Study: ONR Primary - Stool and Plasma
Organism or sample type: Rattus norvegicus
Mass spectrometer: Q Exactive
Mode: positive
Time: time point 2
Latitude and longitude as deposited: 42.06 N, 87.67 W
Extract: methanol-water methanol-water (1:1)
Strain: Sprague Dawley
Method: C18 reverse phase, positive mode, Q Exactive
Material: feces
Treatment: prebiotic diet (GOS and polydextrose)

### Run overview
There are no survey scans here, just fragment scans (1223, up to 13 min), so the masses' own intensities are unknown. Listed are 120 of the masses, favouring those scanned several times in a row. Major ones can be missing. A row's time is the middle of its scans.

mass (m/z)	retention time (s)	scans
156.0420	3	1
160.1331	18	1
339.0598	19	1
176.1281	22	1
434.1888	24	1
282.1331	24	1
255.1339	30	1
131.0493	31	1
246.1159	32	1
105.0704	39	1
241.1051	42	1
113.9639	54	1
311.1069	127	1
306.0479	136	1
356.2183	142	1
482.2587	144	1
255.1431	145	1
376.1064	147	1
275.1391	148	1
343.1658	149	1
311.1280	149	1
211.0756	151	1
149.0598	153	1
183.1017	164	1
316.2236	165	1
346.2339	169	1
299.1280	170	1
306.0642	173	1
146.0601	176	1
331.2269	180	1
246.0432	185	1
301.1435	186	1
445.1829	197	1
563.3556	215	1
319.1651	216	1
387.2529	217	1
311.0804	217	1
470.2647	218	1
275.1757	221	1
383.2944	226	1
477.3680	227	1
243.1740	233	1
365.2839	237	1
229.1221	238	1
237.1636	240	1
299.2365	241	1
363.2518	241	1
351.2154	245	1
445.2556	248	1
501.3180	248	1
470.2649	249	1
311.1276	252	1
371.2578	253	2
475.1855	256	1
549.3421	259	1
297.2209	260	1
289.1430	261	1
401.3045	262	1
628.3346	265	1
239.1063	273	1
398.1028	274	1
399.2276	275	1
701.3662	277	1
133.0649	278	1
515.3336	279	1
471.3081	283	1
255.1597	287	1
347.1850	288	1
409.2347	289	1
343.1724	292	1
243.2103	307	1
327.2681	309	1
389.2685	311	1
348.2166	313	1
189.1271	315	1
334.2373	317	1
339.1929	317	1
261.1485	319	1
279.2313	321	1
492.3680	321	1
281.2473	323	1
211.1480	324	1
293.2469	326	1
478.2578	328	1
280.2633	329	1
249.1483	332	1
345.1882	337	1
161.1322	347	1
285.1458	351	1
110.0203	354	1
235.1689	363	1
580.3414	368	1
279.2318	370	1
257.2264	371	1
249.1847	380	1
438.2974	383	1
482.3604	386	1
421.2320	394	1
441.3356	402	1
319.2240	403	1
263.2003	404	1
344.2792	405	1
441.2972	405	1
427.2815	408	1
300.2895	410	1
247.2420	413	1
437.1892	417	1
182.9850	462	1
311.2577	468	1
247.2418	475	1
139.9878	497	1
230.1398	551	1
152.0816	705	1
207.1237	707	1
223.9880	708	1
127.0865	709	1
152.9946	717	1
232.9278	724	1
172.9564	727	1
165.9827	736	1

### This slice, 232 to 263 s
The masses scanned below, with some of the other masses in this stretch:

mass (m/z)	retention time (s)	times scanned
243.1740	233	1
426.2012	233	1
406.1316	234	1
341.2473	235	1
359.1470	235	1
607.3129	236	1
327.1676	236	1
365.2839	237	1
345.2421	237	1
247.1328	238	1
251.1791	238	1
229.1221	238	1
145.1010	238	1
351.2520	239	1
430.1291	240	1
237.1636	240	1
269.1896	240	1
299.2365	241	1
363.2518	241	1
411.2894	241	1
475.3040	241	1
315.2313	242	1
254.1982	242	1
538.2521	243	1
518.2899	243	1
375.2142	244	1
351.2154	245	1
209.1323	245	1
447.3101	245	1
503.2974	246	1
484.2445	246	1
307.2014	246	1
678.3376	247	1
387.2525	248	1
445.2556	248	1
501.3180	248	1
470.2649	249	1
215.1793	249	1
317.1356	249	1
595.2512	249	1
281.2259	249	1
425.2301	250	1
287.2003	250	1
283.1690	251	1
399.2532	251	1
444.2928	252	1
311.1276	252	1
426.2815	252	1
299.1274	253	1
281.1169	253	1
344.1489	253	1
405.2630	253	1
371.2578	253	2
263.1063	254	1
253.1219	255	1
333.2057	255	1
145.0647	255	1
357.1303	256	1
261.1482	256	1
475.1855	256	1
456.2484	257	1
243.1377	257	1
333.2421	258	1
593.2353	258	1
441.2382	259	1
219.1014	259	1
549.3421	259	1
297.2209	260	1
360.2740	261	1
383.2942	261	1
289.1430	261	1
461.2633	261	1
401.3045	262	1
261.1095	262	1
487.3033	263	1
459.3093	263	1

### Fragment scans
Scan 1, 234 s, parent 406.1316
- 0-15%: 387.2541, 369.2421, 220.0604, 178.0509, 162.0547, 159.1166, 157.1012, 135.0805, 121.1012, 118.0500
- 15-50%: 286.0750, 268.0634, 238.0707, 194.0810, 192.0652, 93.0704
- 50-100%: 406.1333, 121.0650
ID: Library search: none. Ranked ion formulas (unconfirmed): C20H24NO6S+, score 0.81. Top candidate: [M+H]+ of C20H23NO6S. Assuming C20H24NO6S+: peaks explained: 286.0750 C12H16NO5S+, 268.0634 C12H14NO4S+, 238.0707 C11H12NO5+, 220.0604 C11H10NO4+, 194.0810 C10H12NO3+, 192.0652 C10H10NO3+, 178.0509 C9H8NO3+, 162.0547 C9H8NO2+, 159.1166 C12H15+, 157.1012 C12H13+, 135.0805 C9H11O+, 121.1012 C9H13+, 121.0650 C8H9O+, 118.0500 C4H8NO3+, 93.0704 C7H9+.

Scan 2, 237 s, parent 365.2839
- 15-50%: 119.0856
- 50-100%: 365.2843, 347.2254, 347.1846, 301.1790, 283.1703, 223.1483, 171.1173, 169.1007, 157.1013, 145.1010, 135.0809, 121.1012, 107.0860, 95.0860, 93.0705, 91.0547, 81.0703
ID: Best ion formula, uncertain: C26H37O+. This ion alone may not settle the call.
Assigned peaks: 81.0703 C6H9+ | 91.0547 C7H7+ | 93.0705 C7H9+ | 95.0860 C7H11+ | 107.0860 C8H11+ | 119.0856 C9H11+ | 121.1012 C9H13+ | 135.0809 C9H11O+ | 145.1010 C11H13+ | 157.1013 C12H13+ | 169.1007 C13H13+ | 171.1173 C13H15+ | 223.1483 C17H19+ | 365.2843 C26H37O+ precursor

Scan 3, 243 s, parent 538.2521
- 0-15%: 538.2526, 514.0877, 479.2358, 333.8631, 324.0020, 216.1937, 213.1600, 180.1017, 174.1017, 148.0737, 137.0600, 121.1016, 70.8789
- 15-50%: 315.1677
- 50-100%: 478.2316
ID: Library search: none. Ranked ion formulas (unconfirmed): C27H37N3NaO7+, score 0.12. Precursor loses C2H4O2 to 478.2316.

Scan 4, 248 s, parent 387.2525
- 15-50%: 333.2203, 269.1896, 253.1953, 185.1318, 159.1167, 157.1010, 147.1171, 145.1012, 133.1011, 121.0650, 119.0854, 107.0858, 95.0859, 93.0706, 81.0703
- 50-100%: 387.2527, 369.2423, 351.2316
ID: Ion C24H35O4+, likely [M+H]+ of C24H34O4; structure open. Likely class: Steroids and steroid derivatives.
Chance of each structure for C24H34O4 [M+H]+: CC(C=CC(=O)O)C1CCC2C3CC(=O)C4CC(=O)CCC4(C)C3CCC12C (in silico): 0.06 | CC(C=CC(=O)O)C1CCC2C3C(=O)C=C4CC(O)CCC4(C)C3CCC12C (in silico): 0.06 | something else: 0.88
Assigned peaks: 81.0703 C6H9+ | 93.0706 C7H9+ | 95.0859 C7H11+ | 107.0858 C8H11+ | 119.0854 C9H11+ | 121.0650 C8H9O+ | 133.1011 C10H13+ | 145.1012 C11H13+ | 147.1171 C11H15+ | 157.1010 C12H13+ | 159.1167 C12H15+ | 253.1953 C19H25+ | 269.1896 C19H25O+ | 351.2316 C24H31O2+ (loss of 2 H2O) | 369.2423 C24H33O3+ (loss of H2O) | 387.2527 C24H35O4+ precursor

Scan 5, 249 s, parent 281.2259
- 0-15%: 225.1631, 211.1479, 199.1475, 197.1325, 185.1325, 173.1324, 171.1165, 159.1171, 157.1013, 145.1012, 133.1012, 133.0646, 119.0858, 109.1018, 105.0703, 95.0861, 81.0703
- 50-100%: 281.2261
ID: Composition C21H29+; not identified further.
Assigned peaks: 81.0703 C6H9+ | 95.0861 C7H11+ | 105.0703 C8H9+ | 109.1018 C8H13+ | 119.0858 C9H11+ | 133.1012 C10H13+ | 145.1012 C11H13+ | 157.1013 C12H13+ | 159.1171 C12H15+ | 171.1165 C13H15+ | 173.1324 C13H17+ | 185.1325 C14H17+ (loss of C7H12) | 197.1325 C15H17+ (loss of C6H12) | 199.1475 C15H19+ (loss of C6H10) | 211.1479 C16H19+ (loss of C5H10) | 281.2261 C21H29+ precursor

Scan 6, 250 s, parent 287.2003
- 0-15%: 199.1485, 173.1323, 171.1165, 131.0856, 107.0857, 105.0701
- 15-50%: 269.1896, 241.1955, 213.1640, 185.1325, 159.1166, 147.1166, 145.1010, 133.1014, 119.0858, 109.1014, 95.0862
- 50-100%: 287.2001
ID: Composition C19H27O2+; not identified further.
Assigned peaks: 95.0862 C7H11+ | 105.0701 C8H9+ | 107.0857 C8H11+ | 109.1014 C8H13+ | 119.0858 C9H11+ | 131.0856 C10H11+ | 133.1014 C10H13+ | 145.1010 C11H13+ | 147.1166 C11H15+ | 159.1166 C12H15+ | 171.1165 C13H15+ | 173.1323 C13H17+ | 185.1325 C14H17+ | 199.1485 C15H19+ (loss of C4H8O2) | 213.1640 C16H21+ (loss of C3H6O2) | 241.1955 C18H25+ (loss of CH2O2) | 269.1896 C19H25O+ (loss of H2O) | 287.2001 C19H27O2+ precursor

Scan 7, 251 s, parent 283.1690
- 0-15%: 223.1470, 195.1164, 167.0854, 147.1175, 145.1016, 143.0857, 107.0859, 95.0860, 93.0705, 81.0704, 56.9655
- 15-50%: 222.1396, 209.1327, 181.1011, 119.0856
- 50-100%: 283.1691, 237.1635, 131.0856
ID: Composition C19H23O2+; not identified further.
Assigned peaks: 81.0704 C6H9+ | 93.0705 C7H9+ | 95.0860 C7H11+ | 107.0859 C8H11+ | 119.0856 C9H11+ | 131.0856 C10H11+ | 143.0857 C11H11+ | 145.1016 C11H13+ | 147.1175 C11H15+ | 167.0854 C13H11+ | 181.1011 C14H13+ | 195.1164 C15H15+ (loss of C4H8O2) | 209.1327 C16H17+ (loss of C3H6O2) | 237.1635 C18H21+ (loss of CH2O2) | 283.1691 C19H23O2+ precursor

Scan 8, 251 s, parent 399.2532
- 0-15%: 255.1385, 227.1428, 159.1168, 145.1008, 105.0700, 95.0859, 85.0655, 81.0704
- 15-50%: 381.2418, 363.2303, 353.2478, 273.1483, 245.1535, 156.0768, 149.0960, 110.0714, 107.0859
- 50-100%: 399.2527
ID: Best ion formula, uncertain: C25H35O4+.
Assigned peaks: 81.0704 C6H9+ | 85.0655 C5H9O+ | 95.0859 C7H11+ | 105.0700 C8H9+ | 107.0859 C8H11+ | 145.1008 C11H13+ | 149.0960 C10H13O+ | 159.1168 C12H15+ | 227.1428 C16H19O+ | 245.1535 C16H21O2+ | 255.1385 C17H19O2+ | 273.1483 C17H21O3+ | 353.2478 C24H33O2+ (loss of CH2O2) | 381.2418 C25H33O3+ (loss of H2O) | 399.2527 C25H35O4+ precursor

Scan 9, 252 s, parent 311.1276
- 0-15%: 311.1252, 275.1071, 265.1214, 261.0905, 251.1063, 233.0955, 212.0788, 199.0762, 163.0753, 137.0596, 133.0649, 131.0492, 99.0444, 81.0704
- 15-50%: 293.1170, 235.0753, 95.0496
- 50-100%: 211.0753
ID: Composition C19H19O4+; not identified further.
Assigned peaks: 95.0496 C6H7O+ | 99.0444 C5H7O2+ | 131.0492 C9H7O+ | 133.0649 C9H9O+ | 137.0596 C8H9O2+ | 163.0753 C10H11O2+ | 199.0762 C13H11O2+ | 211.0753 C14H11O2+ | 235.0753 C16H11O2+ (loss of C3H8O2) | 251.1063 C17H15O2+ (loss of C2H4O2) | 275.1071 C19H15O2+ (loss of 2 H2O) | 293.1170 C19H17O3+ (loss of H2O) | 311.1252 C19H19O4+ precursor

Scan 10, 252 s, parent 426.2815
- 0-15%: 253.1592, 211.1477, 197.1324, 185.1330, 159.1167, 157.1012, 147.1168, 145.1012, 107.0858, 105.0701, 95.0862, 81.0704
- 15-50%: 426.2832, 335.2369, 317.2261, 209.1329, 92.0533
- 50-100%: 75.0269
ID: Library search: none. Formula: undetermined. Low-mass fragments fit 159.1167 C12H15+, 157.1012 C12H13+, 147.1168 C11H15+, 145.1012 C11H13+, 107.0858 C8H11+, 105.0701 C8H9+, 95.0862 C7H11+, 81.0704 C6H9+.

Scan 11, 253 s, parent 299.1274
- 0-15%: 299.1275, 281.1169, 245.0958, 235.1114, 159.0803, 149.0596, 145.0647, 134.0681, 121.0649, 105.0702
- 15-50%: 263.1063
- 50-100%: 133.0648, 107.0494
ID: C18H18O4, seen as [M+H]+. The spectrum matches Enterolactone, O=C1OCC(Cc2cccc(O)c2)C1Cc1cccc(O)c1 (MSI level 2).
Assigned peaks: 105.0702 C8H9+ | 107.0494 C7H7O+ from *Cc1cccc(O)c1 | 121.0649 C8H9O+ | 133.0648 C9H9O+ | 145.0647 C10H9O+ | 149.0596 C9H9O2+ | 159.0803 C11H11O+ | 235.1114 C17H15O+ (loss of CH2O2 + H2O) | 245.0958 C18H13O+ (loss of 3 H2O) | 263.1063 C18H15O2+ (loss of 2 H2O) | 281.1169 C18H17O3+ (loss of H2O) | 299.1275 C18H19O4+ precursor

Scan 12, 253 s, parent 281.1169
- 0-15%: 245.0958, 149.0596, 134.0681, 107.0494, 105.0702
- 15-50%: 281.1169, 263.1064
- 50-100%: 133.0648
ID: Elutes with scan 11, and the two masses fit one molecule, C18H18O4, as [M+H]+ there and [M+H-H2O]+ here. That would make the ion C18H17O3+.
Assigned peaks: 107.0494 C7H7O+ | 133.0648 C9H9O+ | 149.0596 C9H9O2+ | 245.0958 C18H13O+ (loss of 2 H2O) | 263.1064 C18H15O2+ (loss of H2O) | 281.1169 C18H17O3+ precursor

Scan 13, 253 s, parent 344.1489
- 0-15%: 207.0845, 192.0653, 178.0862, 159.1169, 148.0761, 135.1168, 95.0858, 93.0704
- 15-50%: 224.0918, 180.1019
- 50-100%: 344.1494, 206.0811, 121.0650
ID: Composition C19H22NO5+; not identified further.
Assigned peaks: 93.0704 C7H9+ | 121.0650 C8H9O+ | 148.0761 C9H10NO+ | 180.1019 C10H14NO2+ | 192.0653 C10H10NO3+ | 206.0811 C11H12NO3+ | 224.0918 C11H14NO4+ | 344.1494 C19H22NO5+ precursor

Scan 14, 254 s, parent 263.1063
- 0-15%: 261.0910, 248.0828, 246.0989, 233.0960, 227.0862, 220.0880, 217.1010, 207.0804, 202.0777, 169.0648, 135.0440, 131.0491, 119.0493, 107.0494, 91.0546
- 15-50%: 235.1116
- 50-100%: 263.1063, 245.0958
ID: Elutes with scan 11, and the two masses fit one molecule, C18H18O4, as [M+H]+ there and [M+H-2H2O]+ here. The ion is then C18H15O2+.
Assigned peaks: 91.0546 C7H7+ | 107.0494 C7H7O+ | 119.0493 C8H7O+ | 131.0491 C9H7O+ | 135.0440 C8H7O2+ | 169.0648 C12H9O+ (loss of C6H6O) | 207.0804 C15H11O+ (loss of C3H4O) | 217.1010 C17H13+ (loss of CH2O2) | 227.0862 C18H11+ (loss of 2 H2O) | 233.0960 C17H13O+ (loss of CH2O) | 235.1116 C17H15O+ (loss of CO) | 245.0958 C18H13O+ (loss of H2O) | 248.0828 C17H12O2+• | 263.1063 C18H15O2+ precursor

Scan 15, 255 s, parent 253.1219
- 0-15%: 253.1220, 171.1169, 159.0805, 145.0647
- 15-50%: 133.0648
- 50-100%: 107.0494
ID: Composition C17H17O2+; not identified further.
Assigned peaks: 107.0494 C7H7O+ | 133.0648 C9H9O+ | 145.0647 C10H9O+ | 159.0805 C11H11O+ (loss of C6H6O) | 253.1220 C17H17O2+ precursor

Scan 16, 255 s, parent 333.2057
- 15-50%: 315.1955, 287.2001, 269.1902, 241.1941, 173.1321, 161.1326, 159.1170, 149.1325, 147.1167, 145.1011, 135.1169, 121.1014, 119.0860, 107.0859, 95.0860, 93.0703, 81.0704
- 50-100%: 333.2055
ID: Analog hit: a known compound | C=CC1(C)CC(O)C2(CCC3C(C)(C(=O)O)CCCC3(C)C2=O)C1 | [M+H]+ | delta -2.0157 | -H2. That gives C20H28O4 ([M+H]+). The formula is firmer than the structure.
Assigned peaks: 107.0859 C8H11+ | 119.0860 C9H11+ | 121.1014 C9H13+ | 135.1169 C10H15+ | 145.1011 C11H13+ | 147.1167 C11H15+ | 149.1325 C11H17+ | 159.1170 C12H15+ | 161.1326 C12H17+ | 173.1321 C13H17+ | 269.1902 C19H25O+ (loss of CH2O2 + H2O) | 287.2001 C19H27O2+ (loss of CH2O2) | 315.1955 C20H27O3+ (loss of H2O) | 333.2055 C20H29O4+ precursor

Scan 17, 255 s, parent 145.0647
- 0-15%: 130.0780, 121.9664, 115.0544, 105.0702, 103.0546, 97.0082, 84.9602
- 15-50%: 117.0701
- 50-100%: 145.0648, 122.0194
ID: Composition C10H9O+; not identified further.

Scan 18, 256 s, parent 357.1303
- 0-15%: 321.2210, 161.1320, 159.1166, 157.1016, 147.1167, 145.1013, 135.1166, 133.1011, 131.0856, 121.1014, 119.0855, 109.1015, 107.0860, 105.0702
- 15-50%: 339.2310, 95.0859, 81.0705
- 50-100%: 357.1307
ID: Best ion formula, uncertain: C18H22NaO6+. This ion alone may not settle the call.
Assigned peaks: 81.0705 C6H9+ | 95.0859 C7H11+ | 105.0702 C8H9+ | 107.0860 C8H11+ | 109.1015 C8H13+ | 119.0855 C9H11+ | 121.1014 C9H13+ | 131.0856 C10H11+ | 133.1011 C10H13+ | 135.1166 C10H15+ | 145.1013 C11H13+ | 147.1167 C11H15+ | 157.1016 C12H13+ | 159.1166 C12H15+ | 161.1320 C12H17+ | 357.1307 C18H22NaO6+ precursor

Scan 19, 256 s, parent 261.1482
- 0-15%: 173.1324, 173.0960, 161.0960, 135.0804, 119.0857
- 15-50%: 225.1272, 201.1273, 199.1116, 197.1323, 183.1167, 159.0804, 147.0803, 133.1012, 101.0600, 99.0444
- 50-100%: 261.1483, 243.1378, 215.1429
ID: Ion C16H21O3+, likely [M+H]+ of C16H20O3; structure open.
Chance of each structure: CC(O)C=CC1C=CC(=O)C1=CCCCCCC(=O)O as [M+H-H2O]+: 0.05 | CC=CCC1C=CC(=O)C1=CCC1CCCC(=O)O1 as [M+H]+: 0.05 | something else: 0.90
Assigned peaks: 99.0444 C5H7O2+ | 101.0600 C5H9O2+ | 119.0857 C9H11+ | 133.1012 C10H13+ | 135.0804 C9H11O+ | 147.0803 C10H11O+ | 159.0804 C11H11O+ | 161.0960 C11H13O+ | 173.0960 C12H13O+ (loss of C4H8O2) | 173.1324 C13H17+ (loss of C3H4O3) | 183.1167 C14H15+ (loss of C2H6O3) | 197.1323 C15H17+ (loss of CH2O2 + H2O) | 199.1116 C14H15O+ (loss of C2H6O2) | 201.1273 C14H17O+ (loss of C2H4O2) | 215.1429 C15H19O+ (loss of CH2O2) | 225.1272 C16H17O+ (loss of 2 H2O) | 243.1378 C16H19O2+ (loss of H2O) | 261.1483 C16H21O3+ precursor

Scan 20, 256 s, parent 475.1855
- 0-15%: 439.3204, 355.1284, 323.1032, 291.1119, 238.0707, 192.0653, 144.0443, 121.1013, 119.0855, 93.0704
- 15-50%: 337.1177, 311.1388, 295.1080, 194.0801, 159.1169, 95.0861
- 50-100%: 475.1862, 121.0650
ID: Best ion formula, uncertain: C27H27N2O6+.
Assigned peaks: 93.0704 C7H9+ | 95.0861 C7H11+ | 119.0855 C9H11+ | 121.0650 C8H9O+ | 121.1013 C9H13+ | 144.0443 C9H6NO+ | 159.1169 C12H15+ | 192.0653 C10H10NO3+ | 238.0707 C11H12NO5+ | 295.1080 C17H15N2O3+ | 311.1388 C18H19N2O3+ | 323.1032 C18H15N2O4+ | 337.1177 C19H17N2O4+ | 355.1284 C19H19N2O5+ | 475.1862 C27H27N2O6+ precursor

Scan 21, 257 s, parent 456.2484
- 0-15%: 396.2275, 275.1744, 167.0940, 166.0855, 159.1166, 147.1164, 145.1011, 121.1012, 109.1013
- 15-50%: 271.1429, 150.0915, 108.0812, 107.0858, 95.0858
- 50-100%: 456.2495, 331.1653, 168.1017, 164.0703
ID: Best ion formula, uncertain: C25H34N3O5+.
Assigned peaks: 95.0858 C7H11+ | 107.0858 C8H11+ | 108.0812 C7H10N+ | 109.1013 C8H13+ | 121.1012 C9H13+ | 145.1011 C11H13+ | 147.1164 C11H15+ | 150.0915 C9H12NO+ | 159.1166 C12H15+ | 164.0703 C9H10NO2+ | 167.0940 C9H13NO2+• | 168.1017 C9H14NO2+ | 331.1653 C18H23N2O4+ | 396.2275 C23H30N3O3+ (loss of C2H4O2) | 456.2495 C25H34N3O5+ precursor

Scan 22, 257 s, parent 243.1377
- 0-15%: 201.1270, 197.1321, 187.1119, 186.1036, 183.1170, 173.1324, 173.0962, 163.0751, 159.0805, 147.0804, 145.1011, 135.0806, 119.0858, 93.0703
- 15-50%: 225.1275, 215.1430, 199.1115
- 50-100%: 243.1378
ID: Elutes with scan 19, and the two masses fit one molecule, C16H20O3, as [M+H]+ there and [M+H-H2O]+ here. The ion is then C16H19O2+.
Assigned peaks: 93.0703 C7H9+ | 119.0858 C9H11+ | 135.0806 C9H11O+ | 145.1011 C11H13+ (loss of C5H6O2) | 147.0804 C10H11O+ (loss of C6H8O) | 159.0805 C11H11O+ (loss of C5H8O) | 163.0751 C10H11O2+ (loss of C6H8) | 173.0962 C12H13O+ (loss of C4H6O) | 173.1324 C13H17+ (loss of C3H2O2) | 183.1170 C14H15+ (loss of C2H4O2) | 186.1036 C13H14O+• | 187.1119 C13H15O+ (loss of C3H4O) | 197.1321 C15H17+ (loss of CH2O2) | 199.1115 C14H15O+ (loss of C2H4O) | 201.1270 C14H17O+ (loss of C2H2O) | 215.1430 C15H19O+ (loss of CO) | 225.1275 C16H17O+ (loss of H2O) | 243.1378 C16H19O2+ precursor

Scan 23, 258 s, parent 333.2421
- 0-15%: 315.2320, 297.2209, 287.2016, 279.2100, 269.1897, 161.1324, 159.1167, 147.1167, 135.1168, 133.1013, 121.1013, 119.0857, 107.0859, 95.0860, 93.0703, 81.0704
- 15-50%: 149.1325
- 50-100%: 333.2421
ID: Ion C21H33O3+, likely [M+H]+ of C21H32O3; structure open.
Chance of each structure: Alfaxalone, CC(=O)C1CCC2C3CCC4CC(O)CCC4(C)C3C(=O)CC12C as [M+H]+: 0.11 | oxymetholone, CC12CC(=CO)C(=O)CC1CCC1C2CCC2(C)C1CCC2(C)O as [M+H]+: 0.11 | Tetrahydrodeoxycortisol, CC12CCC(O)CC1CCC1C2CCC2(C)C1CCC2(O)C(=O)CO as [M+H-H2O]+: 0.07 | something else: 0.71
Assigned peaks: 81.0704 C6H9+ | 93.0703 C7H9+ | 95.0860 C7H11+ | 107.0859 C8H11+ | 119.0857 C9H11+ | 121.1013 C9H13+ | 133.1013 C10H13+ | 135.1168 C10H15+ | 147.1167 C11H15+ | 149.1325 C11H17+ | 159.1167 C12H15+ | 161.1324 C12H17+ | 269.1897 C19H25O+ | 287.2016 C19H27O2+ (loss of C2H6O) | 297.2209 C21H29O+ (loss of 2 H2O) | 315.2320 C21H31O2+ (loss of H2O) | 333.2421 C21H33O3+ precursor

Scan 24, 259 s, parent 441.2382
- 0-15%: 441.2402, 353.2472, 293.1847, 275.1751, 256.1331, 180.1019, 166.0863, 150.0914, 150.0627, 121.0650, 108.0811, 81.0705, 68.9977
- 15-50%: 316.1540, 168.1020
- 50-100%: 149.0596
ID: Ion C25H33N2O5+, likely [M+H]+ of C25H32N2O5; structure open.
Assigned peaks: 81.0705 C6H9+ | 121.0650 C8H9O+ | 149.0596 C9H9O2+ | 150.0914 C9H12NO+ | 168.1020 C9H14NO2+ | 180.1019 C10H14NO2+ | 256.1331 C16H18NO2+ | 275.1751 C16H23N2O2+ | 316.1540 C18H22NO4+ | 441.2402 C25H33N2O5+ precursor

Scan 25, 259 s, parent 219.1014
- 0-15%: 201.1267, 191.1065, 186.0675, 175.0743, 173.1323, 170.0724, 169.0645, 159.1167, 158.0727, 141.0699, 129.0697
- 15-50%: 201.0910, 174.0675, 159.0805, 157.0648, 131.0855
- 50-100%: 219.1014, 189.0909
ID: Composition C13H15O3+; not identified further.
Assigned peaks: 129.0697 C10H9+ (loss of C3H6O3) | 131.0855 C10H11+ (loss of C3H4O3) | 141.0699 C11H9+ (loss of C2H6O3) | 157.0648 C11H9O+ (loss of C2H6O2) | 159.0805 C11H11O+ (loss of C2H4O2) | 169.0645 C12H9O+ | 174.0675 C11H10O2+• | 186.0675 C12H10O2+• | 189.0909 C12H13O2+ (loss of CH2O) | 191.1065 C12H15O2+ (loss of CO) | 201.0910 C13H13O2+ (loss of H2O) | 219.1014 C13H15O3+ precursor

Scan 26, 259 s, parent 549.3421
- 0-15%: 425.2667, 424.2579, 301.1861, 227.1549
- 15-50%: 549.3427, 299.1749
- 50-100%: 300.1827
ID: Ion C32H45N4O4+, likely [M+H]+ of C32H44N4O4; structure open. A better scan would help confirm this.
Assigned peaks: 227.1549 C15H19N2+ | 299.1749 C18H23N2O2+ | 300.1827 C18H24N2O2+• | 425.2667 C25H35N3O3+• | 549.3427 C32H45N4O4+ precursor

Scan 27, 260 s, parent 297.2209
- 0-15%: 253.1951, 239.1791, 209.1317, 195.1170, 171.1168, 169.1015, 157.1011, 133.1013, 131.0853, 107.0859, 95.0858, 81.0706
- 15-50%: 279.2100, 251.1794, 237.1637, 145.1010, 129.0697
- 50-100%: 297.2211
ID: Appears at about the same time as scan 23, and the two masses fit one molecule, C21H32O3, as [M+H]+ there and [M+H-2H2O]+ here. That would make the ion C21H29O+.
Chance of each structure for C21H30O2 [M+H-H2O]+: 16-Dehydropregnenolone, CC(=O)C1=CCC2C3CC=C4CC(O)CCC4(C)C3CCC12C: 0.16 | 3alpha-Ethynyl-3-hydroxy-5alpha-androstan-17-one, C#CC1(O)CCC2(C)C(CCC3C4CCC(=O)C4(C)CCC32)C1: 0.06 | 17-alpha-Pregn-5-en-20-yne-3-beta,17-beta-diol, C#CC1(O)CCC2C3CC=C4CC(O)CCC4(C)C3CCC21C: 0.05 | C#CCC12CCC3C(CCC4CC(O)CCC43C)C1CCC2=O: 0.05 | CC12CCC3C(CC=C4CC(O)CCC43C)C1CCC2=CC=O: 0.04 | something else: 0.64
Assigned peaks: 81.0706 C6H9+ | 95.0858 C7H11+ | 107.0859 C8H11+ | 129.0697 C10H9+ | 131.0853 C10H11+ | 133.1013 C10H13+ | 145.1010 C11H13+ | 157.1011 C12H13+ | 169.1015 C13H13+ | 171.1168 C13H15+ | 195.1170 C15H15+ | 237.1637 C18H21+ (loss of C3H8O) | 239.1791 C18H23+ (loss of C3H6O) | 251.1794 C19H23+ (loss of C2H6O) | 253.1951 C19H25+ (loss of C2H4O) | 297.2211 C21H29O+ precursor

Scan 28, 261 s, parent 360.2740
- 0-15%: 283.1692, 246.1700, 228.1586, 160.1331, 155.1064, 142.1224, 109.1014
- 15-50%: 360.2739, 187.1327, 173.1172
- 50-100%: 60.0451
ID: Ion C19H38NO5+, likely [M+H]+ of C19H37NO5; structure open.
Assigned peaks: 60.0451 C2H6NO+ | 109.1014 C8H13+ | 142.1224 C8H16NO+ | 155.1064 C9H15O2+ | 160.1331 C8H18NO2+ | 173.1172 C9H17O3+ | 187.1327 C10H19O3+ | 246.1700 C12H24NO4+ | 360.2739 C19H38NO5+ precursor

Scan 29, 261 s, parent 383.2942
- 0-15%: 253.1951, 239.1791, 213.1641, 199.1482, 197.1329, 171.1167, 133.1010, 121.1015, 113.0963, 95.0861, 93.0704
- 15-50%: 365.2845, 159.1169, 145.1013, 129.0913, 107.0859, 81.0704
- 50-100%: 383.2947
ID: Composition C26H39O2+; not identified further.
Assigned peaks: 81.0704 C6H9+ | 93.0704 C7H9+ | 95.0861 C7H11+ | 107.0859 C8H11+ | 113.0963 C7H13O+ | 121.1015 C9H13+ | 129.0913 C7H13O2+ | 133.1010 C10H13+ | 145.1013 C11H13+ | 159.1169 C12H15+ | 171.1167 C13H15+ | 197.1329 C15H17+ | 199.1482 C15H19+ | 213.1641 C16H21+ | 239.1791 C18H23+ | 253.1951 C19H25+ | 365.2845 C26H37O+ (loss of H2O) | 383.2947 C26H39O2+ precursor

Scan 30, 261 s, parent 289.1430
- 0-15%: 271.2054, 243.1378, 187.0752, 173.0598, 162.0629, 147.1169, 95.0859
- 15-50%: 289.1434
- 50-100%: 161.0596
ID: Composition C17H21O4+; not identified further. Likely class: Prenol lipids.
Assigned peaks: 147.1169 C11H15+ | 161.0596 C10H9O2+ | 173.0598 C11H9O2+ | 187.0752 C12H11O2+ | 243.1378 C16H19O2+ (loss of CH2O2) | 289.1434 C17H21O4+ precursor

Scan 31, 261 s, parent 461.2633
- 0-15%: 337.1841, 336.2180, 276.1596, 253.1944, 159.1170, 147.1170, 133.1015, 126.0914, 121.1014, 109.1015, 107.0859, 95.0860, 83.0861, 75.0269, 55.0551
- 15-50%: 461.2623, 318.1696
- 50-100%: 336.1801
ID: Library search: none. Formula: undetermined. Low-mass fragments fit 159.1170 C12H15+, 147.1170 C11H15+, 133.1015 C10H13+, 126.0914 C7H12NO+, 121.1014 C9H13+, 109.1015 C8H13+, 107.0859 C8H11+, 95.0860 C7H11+, 83.0861 C6H11+.

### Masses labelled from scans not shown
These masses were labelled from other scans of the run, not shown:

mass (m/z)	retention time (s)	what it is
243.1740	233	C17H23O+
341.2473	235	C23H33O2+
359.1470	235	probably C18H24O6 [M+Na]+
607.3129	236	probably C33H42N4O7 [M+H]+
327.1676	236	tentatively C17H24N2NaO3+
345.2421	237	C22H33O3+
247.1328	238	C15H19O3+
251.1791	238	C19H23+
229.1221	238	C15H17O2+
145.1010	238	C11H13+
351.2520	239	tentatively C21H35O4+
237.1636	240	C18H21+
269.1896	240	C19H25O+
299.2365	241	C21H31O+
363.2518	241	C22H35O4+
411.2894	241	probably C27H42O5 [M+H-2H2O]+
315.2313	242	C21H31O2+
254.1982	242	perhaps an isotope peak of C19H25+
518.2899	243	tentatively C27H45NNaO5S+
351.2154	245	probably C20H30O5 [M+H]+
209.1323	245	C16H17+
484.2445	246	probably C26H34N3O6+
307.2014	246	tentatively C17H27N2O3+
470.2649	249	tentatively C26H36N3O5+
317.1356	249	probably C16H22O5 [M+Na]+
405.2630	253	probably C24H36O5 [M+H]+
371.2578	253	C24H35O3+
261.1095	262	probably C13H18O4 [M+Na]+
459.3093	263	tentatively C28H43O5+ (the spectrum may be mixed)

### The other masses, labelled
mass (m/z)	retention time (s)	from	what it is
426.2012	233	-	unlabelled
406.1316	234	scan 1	unlabelled
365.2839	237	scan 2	tentatively C26H37O+
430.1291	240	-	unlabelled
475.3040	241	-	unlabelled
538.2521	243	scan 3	unlabelled
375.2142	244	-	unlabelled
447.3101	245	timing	probably [M+H]+ of the molecule that gives 411.2894 (C27H42O5)
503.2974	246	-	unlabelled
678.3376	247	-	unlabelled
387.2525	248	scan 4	probably C24H34O4 [M+H]+
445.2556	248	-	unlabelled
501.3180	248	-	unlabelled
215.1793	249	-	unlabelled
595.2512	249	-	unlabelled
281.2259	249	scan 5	C21H29+
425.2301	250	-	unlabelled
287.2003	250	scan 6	C19H27O2+
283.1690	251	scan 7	C19H23O2+
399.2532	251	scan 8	tentatively C25H35O4+
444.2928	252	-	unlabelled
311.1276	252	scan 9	C19H19O4+
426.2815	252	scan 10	unlabelled
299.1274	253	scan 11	putatively Enterolactone, C18H18O4 [M+H]+
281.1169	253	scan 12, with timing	probably [M+H-H2O]+ of the molecule that gives 299.1274 (putatively Enterolactone)
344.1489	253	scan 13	C19H22NO5+
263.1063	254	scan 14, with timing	probably [M+H-2H2O]+ of the molecule that gives 299.1274 (putatively Enterolactone)
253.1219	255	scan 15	C17H17O2+
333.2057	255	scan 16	probably C20H28O4 [M+H]+
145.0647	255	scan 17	probably C10H9O+
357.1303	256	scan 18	tentatively C18H22NaO6+
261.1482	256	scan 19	probably C16H20O3 [M+H]+
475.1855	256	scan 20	tentatively C27H27N2O6+
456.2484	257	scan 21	tentatively C25H34N3O5+
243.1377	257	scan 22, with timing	probably [M+H-H2O]+ of the molecule that gives 261.1482 (C16H20O3)
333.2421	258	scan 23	probably C21H32O3 [M+H]+
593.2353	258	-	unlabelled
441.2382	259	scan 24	probably C25H32N2O5 [M+H]+
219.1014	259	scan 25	C13H15O3+
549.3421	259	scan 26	probably C32H44N4O4 [M+H]+
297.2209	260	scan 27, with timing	probably [M+H-2H2O]+ of the molecule that gives 333.2421 (C21H32O3)
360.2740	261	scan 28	probably C19H37NO5 [M+H]+
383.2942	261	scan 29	C26H39O2+
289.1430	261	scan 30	C17H21O4+
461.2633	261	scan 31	unlabelled
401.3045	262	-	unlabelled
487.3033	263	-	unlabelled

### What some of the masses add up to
- At 241 s, 2 masses probably come from one molecule, C27H42O5: 411.2894 [M+H-2H2O]+ and 447.3101 [M+H]+.
- At 253 s, 3 masses probably come from one molecule, putatively Enterolactone (C18H18O4): 299.1274 [M+H]+, 281.1169 [M+H-H2O]+ and 263.1063 [M+H-2H2O]+.
- At 256 s, 2 masses probably come from one molecule, C16H20O3: 261.1482 [M+H]+ and 243.1377 [M+H-H2O]+.
- At 258 s, 2 masses probably come from one molecule, C21H32O3: 333.2421 [M+H]+ and 297.2209 [M+H-2H2O]+.